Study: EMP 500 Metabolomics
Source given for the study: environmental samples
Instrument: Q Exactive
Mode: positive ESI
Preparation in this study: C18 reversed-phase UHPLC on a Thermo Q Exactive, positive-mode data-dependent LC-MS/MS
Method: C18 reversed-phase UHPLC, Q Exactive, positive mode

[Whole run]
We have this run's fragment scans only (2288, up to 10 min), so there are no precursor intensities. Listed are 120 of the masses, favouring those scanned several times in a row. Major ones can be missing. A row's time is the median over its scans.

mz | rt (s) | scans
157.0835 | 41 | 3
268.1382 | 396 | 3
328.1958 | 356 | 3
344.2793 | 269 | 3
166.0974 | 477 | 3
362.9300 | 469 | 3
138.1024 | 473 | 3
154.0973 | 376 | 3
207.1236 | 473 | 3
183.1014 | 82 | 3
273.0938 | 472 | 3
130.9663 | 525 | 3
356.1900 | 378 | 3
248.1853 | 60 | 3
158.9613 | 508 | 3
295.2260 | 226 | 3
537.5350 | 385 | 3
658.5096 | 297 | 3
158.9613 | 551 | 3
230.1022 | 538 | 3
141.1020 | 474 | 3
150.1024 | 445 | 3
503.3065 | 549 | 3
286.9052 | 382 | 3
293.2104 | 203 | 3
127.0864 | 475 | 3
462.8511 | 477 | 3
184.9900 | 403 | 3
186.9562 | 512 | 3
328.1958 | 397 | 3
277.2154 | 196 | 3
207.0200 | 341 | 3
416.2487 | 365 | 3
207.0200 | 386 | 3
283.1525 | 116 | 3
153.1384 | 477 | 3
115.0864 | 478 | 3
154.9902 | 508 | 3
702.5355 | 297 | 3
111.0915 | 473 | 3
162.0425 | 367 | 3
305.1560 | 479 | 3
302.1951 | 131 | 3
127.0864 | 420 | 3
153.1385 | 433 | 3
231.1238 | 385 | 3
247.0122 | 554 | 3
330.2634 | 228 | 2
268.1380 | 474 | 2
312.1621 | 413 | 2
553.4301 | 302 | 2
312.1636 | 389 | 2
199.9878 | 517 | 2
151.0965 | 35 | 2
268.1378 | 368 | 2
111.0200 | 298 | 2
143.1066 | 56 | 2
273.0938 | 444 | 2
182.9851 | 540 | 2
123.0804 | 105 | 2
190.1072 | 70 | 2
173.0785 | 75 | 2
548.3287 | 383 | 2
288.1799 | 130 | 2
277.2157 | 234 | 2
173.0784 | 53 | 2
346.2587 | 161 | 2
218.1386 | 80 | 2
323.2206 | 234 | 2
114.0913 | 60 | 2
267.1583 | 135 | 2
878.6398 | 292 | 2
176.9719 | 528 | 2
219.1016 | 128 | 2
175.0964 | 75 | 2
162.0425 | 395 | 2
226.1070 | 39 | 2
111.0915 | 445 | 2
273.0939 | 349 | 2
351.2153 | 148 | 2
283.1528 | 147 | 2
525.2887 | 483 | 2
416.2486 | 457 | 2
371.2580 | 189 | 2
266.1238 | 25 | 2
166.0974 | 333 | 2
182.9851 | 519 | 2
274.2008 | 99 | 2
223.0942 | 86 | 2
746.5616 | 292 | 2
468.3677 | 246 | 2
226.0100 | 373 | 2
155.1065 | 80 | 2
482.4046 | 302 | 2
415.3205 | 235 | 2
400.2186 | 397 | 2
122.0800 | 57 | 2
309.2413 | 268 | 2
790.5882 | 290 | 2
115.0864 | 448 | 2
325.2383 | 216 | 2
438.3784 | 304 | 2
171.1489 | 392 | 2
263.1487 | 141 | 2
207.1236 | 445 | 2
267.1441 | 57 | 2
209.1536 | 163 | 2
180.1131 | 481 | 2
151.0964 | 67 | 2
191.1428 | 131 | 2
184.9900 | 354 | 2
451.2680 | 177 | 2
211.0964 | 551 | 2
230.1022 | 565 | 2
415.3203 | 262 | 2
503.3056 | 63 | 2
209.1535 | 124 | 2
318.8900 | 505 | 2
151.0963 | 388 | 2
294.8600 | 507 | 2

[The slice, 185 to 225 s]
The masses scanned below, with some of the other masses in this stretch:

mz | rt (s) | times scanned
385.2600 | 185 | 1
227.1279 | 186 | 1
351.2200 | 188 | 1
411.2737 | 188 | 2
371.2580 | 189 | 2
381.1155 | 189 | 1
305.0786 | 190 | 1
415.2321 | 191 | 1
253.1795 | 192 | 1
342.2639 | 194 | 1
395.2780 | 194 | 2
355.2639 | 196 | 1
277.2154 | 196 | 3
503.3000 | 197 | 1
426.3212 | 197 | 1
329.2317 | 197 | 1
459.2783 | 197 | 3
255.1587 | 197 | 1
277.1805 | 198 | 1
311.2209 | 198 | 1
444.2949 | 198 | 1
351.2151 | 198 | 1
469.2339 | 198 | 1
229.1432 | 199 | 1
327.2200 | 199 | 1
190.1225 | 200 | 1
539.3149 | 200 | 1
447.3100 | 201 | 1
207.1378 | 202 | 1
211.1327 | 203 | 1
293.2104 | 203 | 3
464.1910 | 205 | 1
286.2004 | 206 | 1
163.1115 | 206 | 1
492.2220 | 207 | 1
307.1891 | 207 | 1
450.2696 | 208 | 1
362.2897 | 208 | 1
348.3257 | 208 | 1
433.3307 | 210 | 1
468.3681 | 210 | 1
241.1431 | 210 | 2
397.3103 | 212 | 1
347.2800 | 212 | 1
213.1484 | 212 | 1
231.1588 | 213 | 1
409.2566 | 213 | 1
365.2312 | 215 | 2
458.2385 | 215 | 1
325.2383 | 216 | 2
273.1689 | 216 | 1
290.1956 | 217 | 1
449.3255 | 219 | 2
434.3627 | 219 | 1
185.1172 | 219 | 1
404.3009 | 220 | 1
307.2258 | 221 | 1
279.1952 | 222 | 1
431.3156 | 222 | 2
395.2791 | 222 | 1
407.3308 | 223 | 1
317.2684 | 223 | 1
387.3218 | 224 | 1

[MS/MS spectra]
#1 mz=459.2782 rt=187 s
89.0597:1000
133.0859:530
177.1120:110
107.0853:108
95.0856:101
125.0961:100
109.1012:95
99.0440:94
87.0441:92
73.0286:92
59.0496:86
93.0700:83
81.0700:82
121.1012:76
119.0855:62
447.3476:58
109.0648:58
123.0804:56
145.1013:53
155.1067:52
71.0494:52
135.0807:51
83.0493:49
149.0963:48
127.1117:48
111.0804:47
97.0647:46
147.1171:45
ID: Likely decaethylene glycol, OCCOCCOCCOCCOCCOCCOCCOCCOCCOCCO (C20H42O11, [M+H]+).
Fragment ions:
59.0496 = C3H7O+
71.0494 = C4H7O+
73.0286 = C3H5O2+
81.0700 = C6H9+
83.0493 = C5H7O+
87.0441 = C4H7O2+
89.0597 = C4H9O2+ (piece *CCOCCO)
93.0700 = C7H9+
95.0856 = C7H11+
97.0647 = C6H9O+
99.0440 = C5H7O2+
107.0853 = C8H11+
109.0648 = C7H9O+
109.1012 = C8H13+
111.0804 = C7H11O+
119.0855 = C9H11+
121.1012 = C9H13+
123.0804 = C8H11O+
125.0961 = C8H13O+
127.1117 = C8H15O+
133.0859 = C6H13O3+ (piece *CCOCCOCCO)
135.0807 = C9H11O+
145.1013 = C11H13+
147.1171 = C11H15+
149.0963 = C10H13O+
155.1067 = C9H15O2+
177.1120 = C8H17O4+ (piece *CCOCCOCCOCCO)
Ranked candidates for C20H42O11 [M+H]+:
decaethylene glycol, OCCOCCOCCOCCOCCOCCOCCOCCOCCOCCO: 0.79
something else: 0.21

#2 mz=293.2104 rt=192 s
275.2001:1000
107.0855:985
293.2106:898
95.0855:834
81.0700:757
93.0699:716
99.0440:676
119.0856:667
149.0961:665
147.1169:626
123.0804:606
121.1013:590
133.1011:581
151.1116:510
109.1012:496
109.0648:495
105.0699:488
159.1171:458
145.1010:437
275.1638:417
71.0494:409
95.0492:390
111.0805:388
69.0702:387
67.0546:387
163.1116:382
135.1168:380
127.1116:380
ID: The ion is C18H29O3+. Class: Fatty Acyls.
Fragment ions:
67.0546 = C5H7+
69.0702 = C5H9+
71.0494 = C4H7O+
81.0700 = C6H9+
93.0699 = C7H9+
95.0492 = C6H7O+
95.0855 = C7H11+
99.0440 = C5H7O2+
105.0699 = C8H9+
107.0855 = C8H11+
109.0648 = C7H9O+
109.1012 = C8H13+
111.0805 = C7H11O+
119.0856 = C9H11+
121.1013 = C9H13+
123.0804 = C8H11O+
127.1116 = C8H15O+
133.1011 = C10H13+
135.1168 = C10H15+
145.1010 = C11H13+
147.1169 = C11H15+
149.0961 = C10H13O+
151.1116 = C10H15O+
159.1171 = C12H15+
163.1116 = C11H15O+
275.2001 = C18H27O2+
293.2106 = C18H29O3+ (precursor)

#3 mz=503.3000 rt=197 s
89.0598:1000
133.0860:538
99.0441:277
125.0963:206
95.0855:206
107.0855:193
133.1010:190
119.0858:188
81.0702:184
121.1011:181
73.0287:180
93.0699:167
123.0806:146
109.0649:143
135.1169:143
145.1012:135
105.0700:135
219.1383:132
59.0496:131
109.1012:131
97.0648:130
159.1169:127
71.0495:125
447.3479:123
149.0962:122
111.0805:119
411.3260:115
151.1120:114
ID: Tentative composition C29H43O7+.
Fragment ions:
59.0496 = C3H7O+
71.0495 = C4H7O+
73.0287 = C3H5O2+
81.0702 = C6H9+
93.0699 = C7H9+
95.0855 = C7H11+
97.0648 = C6H9O+
99.0441 = C5H7O2+
105.0700 = C8H9+
107.0855 = C8H11+
109.0649 = C7H9O+
109.1012 = C8H13+
111.0805 = C7H11O+
119.0858 = C9H11+
121.1011 = C9H13+
123.0806 = C8H11O+
125.0963 = C8H13O+
133.1010 = C10H13+
135.1169 = C10H15+
145.1012 = C11H13+
149.0962 = C10H13O+
151.1120 = C10H15O+
159.1169 = C12H15+
219.1383 = C14H19O2+

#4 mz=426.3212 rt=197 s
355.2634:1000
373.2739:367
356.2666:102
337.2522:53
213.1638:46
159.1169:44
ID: [M+NH4]+ of cholic acid (C24H40O5); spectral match. CC(CCC(=O)O)C1CCC2C3C(O)CC4CC(O)CCC4(C)C3CC(O)C12C.
Fragment ions:
159.1169 = C12H15+
213.1638 = C16H21+
337.2522 = C24H33O+
355.2634 = C24H35O2+
373.2739 = C24H37O3+

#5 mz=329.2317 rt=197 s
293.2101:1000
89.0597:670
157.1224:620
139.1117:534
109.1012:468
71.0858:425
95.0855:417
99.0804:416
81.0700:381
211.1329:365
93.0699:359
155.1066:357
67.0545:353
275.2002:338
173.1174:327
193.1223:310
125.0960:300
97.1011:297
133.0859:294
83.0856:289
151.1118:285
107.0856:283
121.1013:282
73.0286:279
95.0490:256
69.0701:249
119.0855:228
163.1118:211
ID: Ion C18H33O5+, likely [M+H]+ of C18H32O5; structure open.
Fragment ions:
67.0545 = C5H7+
69.0701 = C5H9+
71.0858 = C5H11+
73.0286 = C3H5O2+
81.0700 = C6H9+
83.0856 = C6H11+
93.0699 = C7H9+
95.0490 = C6H7O+
95.0855 = C7H11+
97.1011 = C7H13+
99.0804 = C6H11O+
107.0856 = C8H11+
109.1012 = C8H13+
119.0855 = C9H11+
121.1013 = C9H13+
125.0960 = C8H13O+
139.1117 = C9H15O+
151.1118 = C10H15O+
155.1066 = C9H15O2+
157.1224 = C9H17O2+
163.1118 = C11H15O+
173.1174 = C9H17O3+
211.1329 = C12H19O3+
275.2002 = C18H27O2+
293.2101 = C18H29O3+

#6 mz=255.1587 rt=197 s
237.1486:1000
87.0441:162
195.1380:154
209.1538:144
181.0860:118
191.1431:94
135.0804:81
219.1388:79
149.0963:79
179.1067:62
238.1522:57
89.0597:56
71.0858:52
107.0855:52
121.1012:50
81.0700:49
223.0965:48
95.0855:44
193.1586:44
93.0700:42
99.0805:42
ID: Ion C14H23O4+, likely [M+H]+ of C14H22O4; structure open.
Fragment ions:
71.0858 = C5H11+
81.0700 = C6H9+
87.0441 = C4H7O2+
93.0700 = C7H9+
95.0855 = C7H11+
99.0805 = C6H11O+
107.0855 = C8H11+
121.1012 = C9H13+
135.0804 = C9H11O+
149.0963 = C10H13O+
179.1067 = C11H15O2+
181.0860 = C10H13O3+
191.1431 = C13H19O+
193.1586 = C13H21O+
195.1380 = C12H19O2+
209.1538 = C13H21O2+
219.1388 = C14H19O2+
237.1486 = C14H21O3+

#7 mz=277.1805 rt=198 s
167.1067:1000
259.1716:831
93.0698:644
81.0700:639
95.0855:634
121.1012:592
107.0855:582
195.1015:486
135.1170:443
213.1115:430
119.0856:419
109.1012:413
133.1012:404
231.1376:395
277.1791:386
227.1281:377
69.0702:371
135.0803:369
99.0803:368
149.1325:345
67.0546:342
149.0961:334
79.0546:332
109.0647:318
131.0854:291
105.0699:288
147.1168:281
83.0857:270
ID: Tentative composition C17H25O3+. A better scan would help confirm this.
Fragment ions:
67.0546 = C5H7+
69.0702 = C5H9+
79.0546 = C6H7+
81.0700 = C6H9+
83.0857 = C6H11+
93.0698 = C7H9+
95.0855 = C7H11+
99.0803 = C6H11O+
105.0699 = C8H9+
107.0855 = C8H11+
109.0647 = C7H9O+
109.1012 = C8H13+
119.0856 = C9H11+
121.1012 = C9H13+
131.0854 = C10H11+
133.1012 = C10H13+
135.0803 = C9H11O+
135.1170 = C10H15+
147.1168 = C11H15+
149.0961 = C10H13O+
149.1325 = C11H17+
167.1067 = C10H15O2+
195.1015 = C11H15O3+
231.1376 = C15H19O2+
277.1791 = C17H25O3+ (precursor)

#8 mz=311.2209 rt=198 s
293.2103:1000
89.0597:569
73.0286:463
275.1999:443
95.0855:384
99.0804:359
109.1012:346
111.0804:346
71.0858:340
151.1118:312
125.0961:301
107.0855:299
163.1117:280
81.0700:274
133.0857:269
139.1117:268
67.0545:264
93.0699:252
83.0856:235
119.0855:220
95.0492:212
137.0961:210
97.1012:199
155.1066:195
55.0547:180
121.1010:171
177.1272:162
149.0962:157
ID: Appears at about the same time as scan 5, and together they fit one molecule, C18H32O5, as [M+H]+ there and [M+H-H2O]+ here. The ion is then C18H31O4+.
Fragment ions:
55.0547 = C4H7+
67.0545 = C5H7+
71.0858 = C5H11+
73.0286 = C3H5O2+
81.0700 = C6H9+
83.0856 = C6H11+
93.0699 = C7H9+
95.0492 = C6H7O+
95.0855 = C7H11+
97.1012 = C7H13+
99.0804 = C6H11O+
107.0855 = C8H11+
109.1012 = C8H13+
111.0804 = C7H11O+
119.0855 = C9H11+
121.1010 = C9H13+
125.0961 = C8H13O+
137.0961 = C9H13O+
139.1117 = C9H15O+
149.0962 = C10H13O+
151.1118 = C10H15O+
155.1066 = C9H15O2+
163.1117 = C11H15O+
177.1272 = C12H17O+
275.1999 = C18H27O2+
293.2103 = C18H29O3+

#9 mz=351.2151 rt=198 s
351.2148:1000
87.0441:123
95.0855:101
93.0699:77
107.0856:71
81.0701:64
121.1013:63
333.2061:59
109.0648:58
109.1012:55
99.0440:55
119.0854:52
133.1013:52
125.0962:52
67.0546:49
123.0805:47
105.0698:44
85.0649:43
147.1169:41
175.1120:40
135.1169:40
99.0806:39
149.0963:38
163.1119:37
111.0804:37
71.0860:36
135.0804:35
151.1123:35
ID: Tentative composition C18H32NaO5+.
Fragment ions:
67.0546 = C5H7+
71.0860 = C5H11+
81.0701 = C6H9+
85.0649 = C5H9O+
87.0441 = C4H7O2+
93.0699 = C7H9+
95.0855 = C7H11+
99.0440 = C5H7O2+
99.0806 = C6H11O+
105.0698 = C8H9+
107.0856 = C8H11+
109.0648 = C7H9O+
109.1012 = C8H13+
111.0804 = C7H11O+
119.0854 = C9H11+
121.1013 = C9H13+
123.0805 = C8H11O+
125.0962 = C8H13O+
133.1013 = C10H13+
135.0804 = C9H11O+
135.1169 = C10H15+
147.1169 = C11H15+
149.0963 = C10H13O+
151.1123 = C10H15O+
163.1119 = C11H15O+
175.1120 = C12H15O+
351.2148 = C18H32NaO5+ (precursor)

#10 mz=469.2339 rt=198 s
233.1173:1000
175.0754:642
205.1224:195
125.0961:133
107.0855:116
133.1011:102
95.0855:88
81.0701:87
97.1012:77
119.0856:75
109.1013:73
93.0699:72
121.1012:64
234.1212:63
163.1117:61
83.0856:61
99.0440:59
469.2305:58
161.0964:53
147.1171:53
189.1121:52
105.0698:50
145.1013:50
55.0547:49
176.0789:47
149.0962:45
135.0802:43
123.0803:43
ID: Tentative formulas, best first: C24H38O7P+ 0.51; C26H33N2O6+ 0.15. If right, neutral C24H37O7P, [M+H]+. Under C24H38O7P+: assigned product ions: 233.1173 C14H17O3+, 205.1224 C13H17O2+, 189.1121 C9H17O4+, 175.0754 C11H11O2+, 163.1117 C11H15O+, 161.0964 C11H13O+, 149.0962 C10H13O+, 147.1171 C11H15+, 145.1013 C11H13+, 135.0802 C9H11O+, 133.1011 C10H13+, 125.0961 C8H13O+, 123.0803 C8H11O+, 121.1012 C9H13+, 119.0856 C9H11+, 109.1013 C8H13+, 107.0855 C8H11+, 105.0698 C8H9+, 99.0440 C5H7O2+, 97.1012 C7H13+, 95.0855 C7H11+, 93.0699 C7H9+, 83.0856 C6H11+, 81.0701 C6H9+, 55.0547 C4H7+. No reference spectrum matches.

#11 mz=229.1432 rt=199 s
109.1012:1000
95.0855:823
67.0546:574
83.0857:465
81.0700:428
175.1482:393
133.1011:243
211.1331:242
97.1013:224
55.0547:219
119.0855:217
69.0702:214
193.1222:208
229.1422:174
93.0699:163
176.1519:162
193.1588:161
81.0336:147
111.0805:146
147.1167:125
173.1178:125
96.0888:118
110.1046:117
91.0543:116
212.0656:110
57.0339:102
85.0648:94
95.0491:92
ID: Likely the lipid FA 12:2;O2 (C12H20O4, [M+H]+).
Fragment ions:
55.0547 = C4H7+
57.0339 = C3H5O+
67.0546 = C5H7+
69.0702 = C5H9+
81.0336 = C5H5O+
81.0700 = C6H9+
83.0857 = C6H11+
85.0648 = C5H9O+
91.0543 = C7H7+
93.0699 = C7H9+
95.0491 = C6H7O+
95.0855 = C7H11+
97.1013 = C7H13+
109.1012 = C8H13+
111.0805 = C7H11O+
119.0855 = C9H11+
133.1011 = C10H13+
147.1167 = C11H15+
173.1178 = C9H17O3+
193.1222 = C12H17O2+
211.1331 = C12H19O3+
229.1422 = C12H21O4+ (precursor)

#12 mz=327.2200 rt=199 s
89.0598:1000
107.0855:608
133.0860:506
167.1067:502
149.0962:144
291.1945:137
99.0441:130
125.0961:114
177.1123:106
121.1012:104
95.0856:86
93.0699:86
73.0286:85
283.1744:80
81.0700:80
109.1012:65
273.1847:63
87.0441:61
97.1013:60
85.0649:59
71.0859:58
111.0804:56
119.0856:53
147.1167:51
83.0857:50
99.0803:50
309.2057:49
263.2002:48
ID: Fragments with one fitting formula: 149.0962 C10H13O+, 147.1167 C11H15+, 125.0961 C8H13O+, 121.1012 C9H13+, 119.0856 C9H11+, 111.0804 C7H11O+, 109.1012 C8H13+, 107.0855 C8H11+, 99.0441 C5H7O2+, 97.1013 C7H13+, 95.0856 C7H11+, 93.0699 C7H9+, 89.0598 C4H9O2+, 87.0441 C4H7O2+, 85.0649 C5H9O+, 81.0700 C6H9+, 73.0286 C3H5O2+, 71.0859 C5H11+. Possible markers: 89.0598 (polyethylene glycol unit). Formula: undetermined. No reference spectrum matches.

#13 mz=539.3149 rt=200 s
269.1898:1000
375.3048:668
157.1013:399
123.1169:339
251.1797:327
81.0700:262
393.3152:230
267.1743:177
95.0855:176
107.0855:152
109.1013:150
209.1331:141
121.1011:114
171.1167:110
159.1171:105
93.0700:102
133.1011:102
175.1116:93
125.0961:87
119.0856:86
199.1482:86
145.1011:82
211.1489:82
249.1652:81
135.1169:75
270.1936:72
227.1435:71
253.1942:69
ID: Tentative formulas, best first: C36H43O4+ 0.61. Under C36H43O4+: fragments: 375.3048 C28H39+, 269.1898 C19H25O+, 267.1743 C19H23O+, 253.1942 C19H25+, 251.1797 C19H23+, 227.1435 C16H19O+, 211.1489 C16H19+, 209.1331 C16H17+, 199.1482 C15H19+, 175.1116 C12H15O+, 171.1167 C13H15+, 159.1171 C12H15+, 157.1013 C12H13+, 145.1011 C11H13+, 135.1169 C10H15+, 133.1011 C10H13+, 125.0961 C8H13O+, 123.1169 C9H15+, 121.1011 C9H13+, 119.0856 C9H11+, 109.1013 C8H13+, 107.0855 C8H11+, 95.0855 C7H11+, 93.0700 C7H9+, 81.0700 C6H9+. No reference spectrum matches.

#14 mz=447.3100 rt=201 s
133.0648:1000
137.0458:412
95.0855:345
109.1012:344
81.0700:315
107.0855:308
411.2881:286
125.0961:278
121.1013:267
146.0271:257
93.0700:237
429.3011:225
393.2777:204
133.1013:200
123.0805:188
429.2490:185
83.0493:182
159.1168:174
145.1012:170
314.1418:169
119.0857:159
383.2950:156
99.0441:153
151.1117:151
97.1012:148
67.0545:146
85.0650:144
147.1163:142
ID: Tentative composition C27H43O5+.
Fragment ions:
67.0545 = C5H7+
81.0700 = C6H9+
83.0493 = C5H7O+
85.0650 = C5H9O+
93.0700 = C7H9+
95.0855 = C7H11+
97.1012 = C7H13+
99.0441 = C5H7O2+
107.0855 = C8H11+
109.1012 = C8H13+
119.0857 = C9H11+
121.1013 = C9H13+
123.0805 = C8H11O+
125.0961 = C8H13O+
133.0648 = C9H9O+
133.1013 = C10H13+
145.1012 = C11H13+
147.1163 = C11H15+
151.1117 = C10H15O+
159.1168 = C12H15+
383.2950 = C26H39O2+
393.2777 = C27H37O2+
411.2881 = C27H39O3+
429.3011 = C27H41O4+

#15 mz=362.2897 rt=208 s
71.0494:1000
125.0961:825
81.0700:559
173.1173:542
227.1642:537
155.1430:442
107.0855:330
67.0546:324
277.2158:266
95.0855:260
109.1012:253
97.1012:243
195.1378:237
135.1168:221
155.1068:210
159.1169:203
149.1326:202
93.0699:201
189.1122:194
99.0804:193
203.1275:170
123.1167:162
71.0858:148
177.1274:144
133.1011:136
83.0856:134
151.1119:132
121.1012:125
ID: Ion C19H40NO5+, likely [M+NH4]+ of C19H36O5; structure open. Class: Fatty Acyls.
Fragment ions:
67.0546 = C5H7+
71.0494 = C4H7O+
71.0858 = C5H11+
81.0700 = C6H9+
83.0856 = C6H11+
93.0699 = C7H9+
95.0855 = C7H11+
97.1012 = C7H13+
99.0804 = C6H11O+
107.0855 = C8H11+
109.1012 = C8H13+
121.1012 = C9H13+
123.1167 = C9H15+
125.0961 = C8H13O+
133.1011 = C10H13+
135.1168 = C10H15+
149.1326 = C11H17+
151.1119 = C10H15O+
155.1068 = C9H15O2+
155.1430 = C10H19O+
159.1169 = C12H15+
173.1173 = C9H17O3+
177.1274 = C12H17O+
189.1122 = C9H17O4+
195.1378 = C12H19O2+
203.1275 = C10H19O4+
277.2158 = C18H29O2+

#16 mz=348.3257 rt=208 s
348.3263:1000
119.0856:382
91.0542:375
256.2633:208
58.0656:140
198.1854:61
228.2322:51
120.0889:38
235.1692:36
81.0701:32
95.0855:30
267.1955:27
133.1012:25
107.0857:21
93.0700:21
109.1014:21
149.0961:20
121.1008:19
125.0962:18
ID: The ion is C23H42NO+.
Fragment ions:
58.0656 = C3H8N+
81.0701 = C6H9+
91.0542 = C7H7+
93.0700 = C7H9+
95.0855 = C7H11+
107.0857 = C8H11+
109.1014 = C8H13+
119.0856 = C9H11+
121.1008 = C9H13+
125.0962 = C8H13O+
133.1012 = C10H13+
149.0961 = C10H13O+
198.1854 = C12H24NO+
228.2322 = C14H30NO+
256.2633 = C16H34NO+
348.3263 = C23H42NO+ (precursor)

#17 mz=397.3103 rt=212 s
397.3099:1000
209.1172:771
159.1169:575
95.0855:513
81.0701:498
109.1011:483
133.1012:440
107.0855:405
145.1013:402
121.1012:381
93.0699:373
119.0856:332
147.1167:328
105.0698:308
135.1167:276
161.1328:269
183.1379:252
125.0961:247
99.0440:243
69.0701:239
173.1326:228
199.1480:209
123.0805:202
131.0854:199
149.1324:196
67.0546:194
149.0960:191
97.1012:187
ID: The ion is C27H41O2+. Class: Steroids and steroid derivatives.
Fragment ions:
67.0546 = C5H7+
69.0701 = C5H9+
81.0701 = C6H9+
93.0699 = C7H9+
95.0855 = C7H11+
97.1012 = C7H13+
99.0440 = C5H7O2+
105.0698 = C8H9+
107.0855 = C8H11+
109.1011 = C8H13+
119.0856 = C9H11+
121.1012 = C9H13+
123.0805 = C8H11O+
125.0961 = C8H13O+
131.0854 = C10H11+
133.1012 = C10H13+
135.1167 = C10H15+
145.1013 = C11H13+
147.1167 = C11H15+
149.0960 = C10H13O+
149.1324 = C11H17+
159.1169 = C12H15+
161.1328 = C12H17+
173.1326 = C13H17+
183.1379 = C11H19O2+
199.1480 = C15H19+
397.3099 = C27H41O2+ (precursor)
Ranked candidates:
3beta,7alpha-Dihydroxy-5-cholestenoate, CC(CCCC(C)C1CCC2C3C(O)C=C4CC(O)CCC4(C)C3CCC12C)C(=O)O as [M+H-2H2O]+: 0.22
CC(CCCC(C)C1CCC2C3C=CC4=CC(O)CCC4(C)C3CCC12C)C(=O)O as [M+H-H2O]+: 0.04
3beta,4beta-dihydroxycholest-5-en-26-oate, CC(CCCC(C)C1CCC2C3CC=C4C(O)C(O)CCC4(C)C3CCC12C)C(=O)O as [M+H-2H2O]+: 0.04
something else: 0.70

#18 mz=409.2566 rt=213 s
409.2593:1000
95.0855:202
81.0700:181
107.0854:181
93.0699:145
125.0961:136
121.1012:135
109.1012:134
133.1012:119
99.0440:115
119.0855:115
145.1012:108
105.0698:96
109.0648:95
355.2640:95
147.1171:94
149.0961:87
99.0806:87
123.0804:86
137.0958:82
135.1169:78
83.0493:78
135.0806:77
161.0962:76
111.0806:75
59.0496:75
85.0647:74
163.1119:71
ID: C23H37O6+ fits the precursor's mass; [M+H]+ of C23H36O6. Structure not assigned.
Fragment ions:
59.0496 = C3H7O+
81.0700 = C6H9+
83.0493 = C5H7O+
85.0647 = C5H9O+
93.0699 = C7H9+
95.0855 = C7H11+
99.0440 = C5H7O2+
99.0806 = C6H11O+
105.0698 = C8H9+
107.0854 = C8H11+
109.0648 = C7H9O+
109.1012 = C8H13+
111.0806 = C7H11O+
119.0855 = C9H11+
121.1012 = C9H13+
123.0804 = C8H11O+
125.0961 = C8H13O+
133.1012 = C10H13+
135.0806 = C9H11O+
135.1169 = C10H15+
137.0958 = C9H13O+
145.1012 = C11H13+
147.1171 = C11H15+
149.0961 = C10H13O+
161.0962 = C11H13O+
163.1119 = C11H15O+
409.2593 = C23H37O6+ (precursor)

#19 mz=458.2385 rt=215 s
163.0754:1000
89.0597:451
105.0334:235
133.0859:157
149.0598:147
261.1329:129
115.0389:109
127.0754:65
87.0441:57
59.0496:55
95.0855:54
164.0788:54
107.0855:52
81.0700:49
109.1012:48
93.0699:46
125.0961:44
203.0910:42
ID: Ion C22H36NO9+, likely [M+NH4]+ of C22H32O9; structure open.
Fragment ions:
59.0496 = C3H7O+
81.0700 = C6H9+
87.0441 = C4H7O2+
89.0597 = C4H9O2+
93.0699 = C7H9+
95.0855 = C7H11+
105.0334 = C7H5O+
107.0855 = C8H11+
109.1012 = C8H13+
115.0389 = C5H7O3+
125.0961 = C8H13O+
127.0754 = C7H11O2+
133.0859 = C6H13O3+
149.0598 = C9H9O2+
163.0754 = C10H11O2+
203.0910 = C9H15O5+
261.1329 = C12H21O6+

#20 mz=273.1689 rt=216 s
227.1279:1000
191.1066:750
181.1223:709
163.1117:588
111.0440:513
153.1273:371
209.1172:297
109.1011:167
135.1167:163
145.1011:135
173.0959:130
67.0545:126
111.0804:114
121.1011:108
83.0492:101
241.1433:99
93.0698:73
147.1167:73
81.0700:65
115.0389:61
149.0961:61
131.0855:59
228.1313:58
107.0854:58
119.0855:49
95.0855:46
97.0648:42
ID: Ion C14H25O5+, likely [M+H]+ of C14H24O5; structure open.
Fragment ions:
67.0545 = C5H7+
81.0700 = C6H9+
83.0492 = C5H7O+
93.0698 = C7H9+
95.0855 = C7H11+
97.0648 = C6H9O+
107.0854 = C8H11+
109.1011 = C8H13+
111.0440 = C6H7O2+
111.0804 = C7H11O+
115.0389 = C5H7O3+
119.0855 = C9H11+
121.1011 = C9H13+
131.0855 = C10H11+
135.1167 = C10H15+
145.1011 = C11H13+
147.1167 = C11H15+
149.0961 = C10H13O+
153.1273 = C10H17O+
163.1117 = C11H15O+
173.0959 = C12H13O+
181.1223 = C11H17O2+
191.1066 = C12H15O2+
209.1172 = C12H17O3+
227.1279 = C12H19O4+
241.1433 = C13H21O4+

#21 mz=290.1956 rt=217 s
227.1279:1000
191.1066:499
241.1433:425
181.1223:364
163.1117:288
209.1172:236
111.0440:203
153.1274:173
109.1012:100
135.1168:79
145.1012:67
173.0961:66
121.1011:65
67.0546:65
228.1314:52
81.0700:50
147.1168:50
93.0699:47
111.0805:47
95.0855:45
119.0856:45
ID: Appears at about the same time as scan 20, and together they fit one molecule, C14H24O5, as [M+H]+ there and [M+NH4]+ here. That would make the ion C14H28NO5+.
Fragment ions:
93.0699 = C7H9+
95.0855 = C7H11+
109.1012 = C8H13+
111.0440 = C6H7O2+
111.0805 = C7H11O+
119.0856 = C9H11+
121.1011 = C9H13+
135.1168 = C10H15+
145.1012 = C11H13+
147.1168 = C11H15+
153.1274 = C10H17O+
163.1117 = C11H15O+
173.0961 = C12H13O+
181.1223 = C11H17O2+
191.1066 = C12H15O2+
209.1172 = C12H17O3+
227.1279 = C12H19O4+

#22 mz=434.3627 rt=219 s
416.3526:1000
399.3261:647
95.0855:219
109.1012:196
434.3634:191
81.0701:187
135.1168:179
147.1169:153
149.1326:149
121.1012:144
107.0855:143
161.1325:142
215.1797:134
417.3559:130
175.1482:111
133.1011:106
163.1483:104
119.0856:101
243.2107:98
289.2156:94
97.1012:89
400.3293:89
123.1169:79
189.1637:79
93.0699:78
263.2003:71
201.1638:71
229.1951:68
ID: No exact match. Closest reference: 3-hydroxy-5-cholestenoic acid, CC(CCCC(C)C1CCC2C3CC=C4CC(O)CCC4(C)C3CCC12C)C(=O)O ([M+H]+ 417.3363), shifted by +17.0265 (+H3N). That gives C27H48NO3+. Most simply ammonia added, most simply the ammonium adduct of the same compound, position undetermined. Treat the relationship as a lead only.
Fragment ions:
81.0701 = C6H9+
93.0699 = C7H9+
95.0855 = C7H11+
97.1012 = C7H13+
107.0855 = C8H11+
109.1012 = C8H13+
119.0856 = C9H11+
121.1012 = C9H13+
123.1169 = C9H15+
133.1011 = C10H13+
135.1168 = C10H15+
147.1169 = C11H15+
149.1326 = C11H17+
161.1325 = C12H17+
163.1483 = C12H19+
175.1482 = C13H19+
189.1637 = C14H21+
201.1638 = C15H21+
215.1797 = C16H23+
229.1951 = C17H25+
243.2107 = C18H27+
263.2003 = C17H27O2+
289.2156 = C19H29O2+
399.3261 = C27H43O2+
416.3526 = C27H46NO2+
434.3634 = C27H48NO3+ (precursor)

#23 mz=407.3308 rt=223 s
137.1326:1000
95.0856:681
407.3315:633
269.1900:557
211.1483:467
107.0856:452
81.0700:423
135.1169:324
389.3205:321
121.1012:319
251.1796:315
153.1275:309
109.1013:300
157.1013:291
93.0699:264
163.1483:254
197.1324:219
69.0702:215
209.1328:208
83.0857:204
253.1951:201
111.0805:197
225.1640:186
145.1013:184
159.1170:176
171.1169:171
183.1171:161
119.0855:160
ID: The ion is C29H43O+.
Fragment ions:
69.0702 = C5H9+
81.0700 = C6H9+
83.0857 = C6H11+
93.0699 = C7H9+
95.0856 = C7H11+
107.0856 = C8H11+
109.1013 = C8H13+
111.0805 = C7H11O+
119.0855 = C9H11+
121.1012 = C9H13+
135.1169 = C10H15+
137.1326 = C10H17+
145.1013 = C11H13+
153.1275 = C10H17O+
157.1013 = C12H13+
159.1170 = C12H15+
163.1483 = C12H19+
171.1169 = C13H15+
183.1171 = C14H15+
197.1324 = C15H17+
209.1328 = C16H17+
211.1483 = C16H19+
225.1640 = C17H21+
251.1796 = C19H23+
253.1951 = C19H25+
269.1900 = C19H25O+
389.3205 = C29H41+
407.3315 = C29H43O+ (precursor)

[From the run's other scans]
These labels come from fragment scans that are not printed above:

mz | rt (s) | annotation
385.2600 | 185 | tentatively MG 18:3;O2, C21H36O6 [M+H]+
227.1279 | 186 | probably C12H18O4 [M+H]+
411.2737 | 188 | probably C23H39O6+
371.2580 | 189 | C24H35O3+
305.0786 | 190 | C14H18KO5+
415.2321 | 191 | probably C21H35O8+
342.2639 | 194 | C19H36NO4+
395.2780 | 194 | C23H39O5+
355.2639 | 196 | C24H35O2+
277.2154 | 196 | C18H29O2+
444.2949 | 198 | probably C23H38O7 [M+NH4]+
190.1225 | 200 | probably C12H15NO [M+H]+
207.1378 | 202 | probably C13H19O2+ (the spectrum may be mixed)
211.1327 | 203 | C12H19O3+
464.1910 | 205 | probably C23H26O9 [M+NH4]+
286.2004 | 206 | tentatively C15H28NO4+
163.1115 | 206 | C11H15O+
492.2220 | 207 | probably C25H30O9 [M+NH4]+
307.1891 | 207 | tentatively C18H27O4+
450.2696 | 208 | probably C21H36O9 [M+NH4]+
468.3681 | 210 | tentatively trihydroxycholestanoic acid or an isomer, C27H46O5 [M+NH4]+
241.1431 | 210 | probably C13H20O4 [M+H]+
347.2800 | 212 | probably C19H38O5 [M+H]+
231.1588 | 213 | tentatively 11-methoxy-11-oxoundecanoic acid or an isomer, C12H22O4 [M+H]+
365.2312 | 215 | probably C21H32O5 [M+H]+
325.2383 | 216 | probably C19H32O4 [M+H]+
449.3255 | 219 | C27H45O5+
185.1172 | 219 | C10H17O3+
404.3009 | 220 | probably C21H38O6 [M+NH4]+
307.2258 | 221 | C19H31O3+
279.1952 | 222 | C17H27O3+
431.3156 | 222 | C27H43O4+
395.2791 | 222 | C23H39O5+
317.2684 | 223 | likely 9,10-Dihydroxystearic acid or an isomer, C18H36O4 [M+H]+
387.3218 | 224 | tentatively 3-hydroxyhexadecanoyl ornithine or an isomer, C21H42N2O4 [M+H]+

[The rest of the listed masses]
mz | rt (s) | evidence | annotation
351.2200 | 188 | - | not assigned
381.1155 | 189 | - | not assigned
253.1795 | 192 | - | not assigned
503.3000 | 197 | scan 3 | tentatively C29H43O7+
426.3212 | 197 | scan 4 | putatively cholic acid, C24H40O5 [M+NH4]+
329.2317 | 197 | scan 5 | probably C18H32O5 [M+H]+
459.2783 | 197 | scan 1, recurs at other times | likely decaethylene glycol, C20H42O11 [M+H]+, usually a lab contaminant (perhaps background, or a peak's tail)
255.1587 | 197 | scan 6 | probably C14H22O4 [M+H]+
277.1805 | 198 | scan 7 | tentatively C17H25O3+
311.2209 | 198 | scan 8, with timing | probably [M+H-H2O]+ of the molecule that gives 329.2317 (C18H32O5)
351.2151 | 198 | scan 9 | tentatively C18H32NaO5+
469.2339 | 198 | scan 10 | not assigned
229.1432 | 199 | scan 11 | likely FA 12:2;O2, C12H20O4 [M+H]+
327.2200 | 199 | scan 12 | not assigned
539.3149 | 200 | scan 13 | not assigned
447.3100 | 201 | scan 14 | tentatively C27H43O5+
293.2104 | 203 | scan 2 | C18H29O3+
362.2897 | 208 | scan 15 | probably C19H36O5 [M+NH4]+
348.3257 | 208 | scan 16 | C23H42NO+
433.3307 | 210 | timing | probably [M+H-H2O]+ of the molecule that gives 468.3681 (tentatively trihydroxycholestanoic acid or an isomer)
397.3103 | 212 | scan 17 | C27H41O2+
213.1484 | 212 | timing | probably [M+H-H2O]+ of the molecule that gives 231.1588 (tentatively 11-methoxy-11-oxoundecanoic acid or an isomer)
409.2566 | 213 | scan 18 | probably C23H36O6 [M+H]+
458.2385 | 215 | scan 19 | probably C22H32O9 [M+NH4]+
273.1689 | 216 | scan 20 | probably C14H24O5 [M+H]+
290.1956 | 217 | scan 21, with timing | probably [M+NH4]+ of the molecule that gives 273.1689 (C14H24O5)
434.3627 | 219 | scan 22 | C27H48NO3+
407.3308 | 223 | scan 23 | C29H43O+

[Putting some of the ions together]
- At 197 s, 2 masses probably come from one molecule, C18H32O5: 329.2317 [M+H]+ and 311.2209 [M+H-H2O]+.
- At 210 s, 2 masses probably come from one molecule, tentatively trihydroxycholestanoic acid or an isomer (C27H46O5): 468.3681 [M+NH4]+ and 433.3307 [M+H-H2O]+.
- At 213 s, 2 masses probably come from one molecule, tentatively 11-methoxy-11-oxoundecanoic acid or an isomer (C12H22O4): 231.1588 [M+H]+ and 213.1484 [M+H-H2O]+.
- At 216 s, 2 masses probably come from one molecule, C14H24O5: 273.1689 [M+H]+ and 290.1956 [M+NH4]+.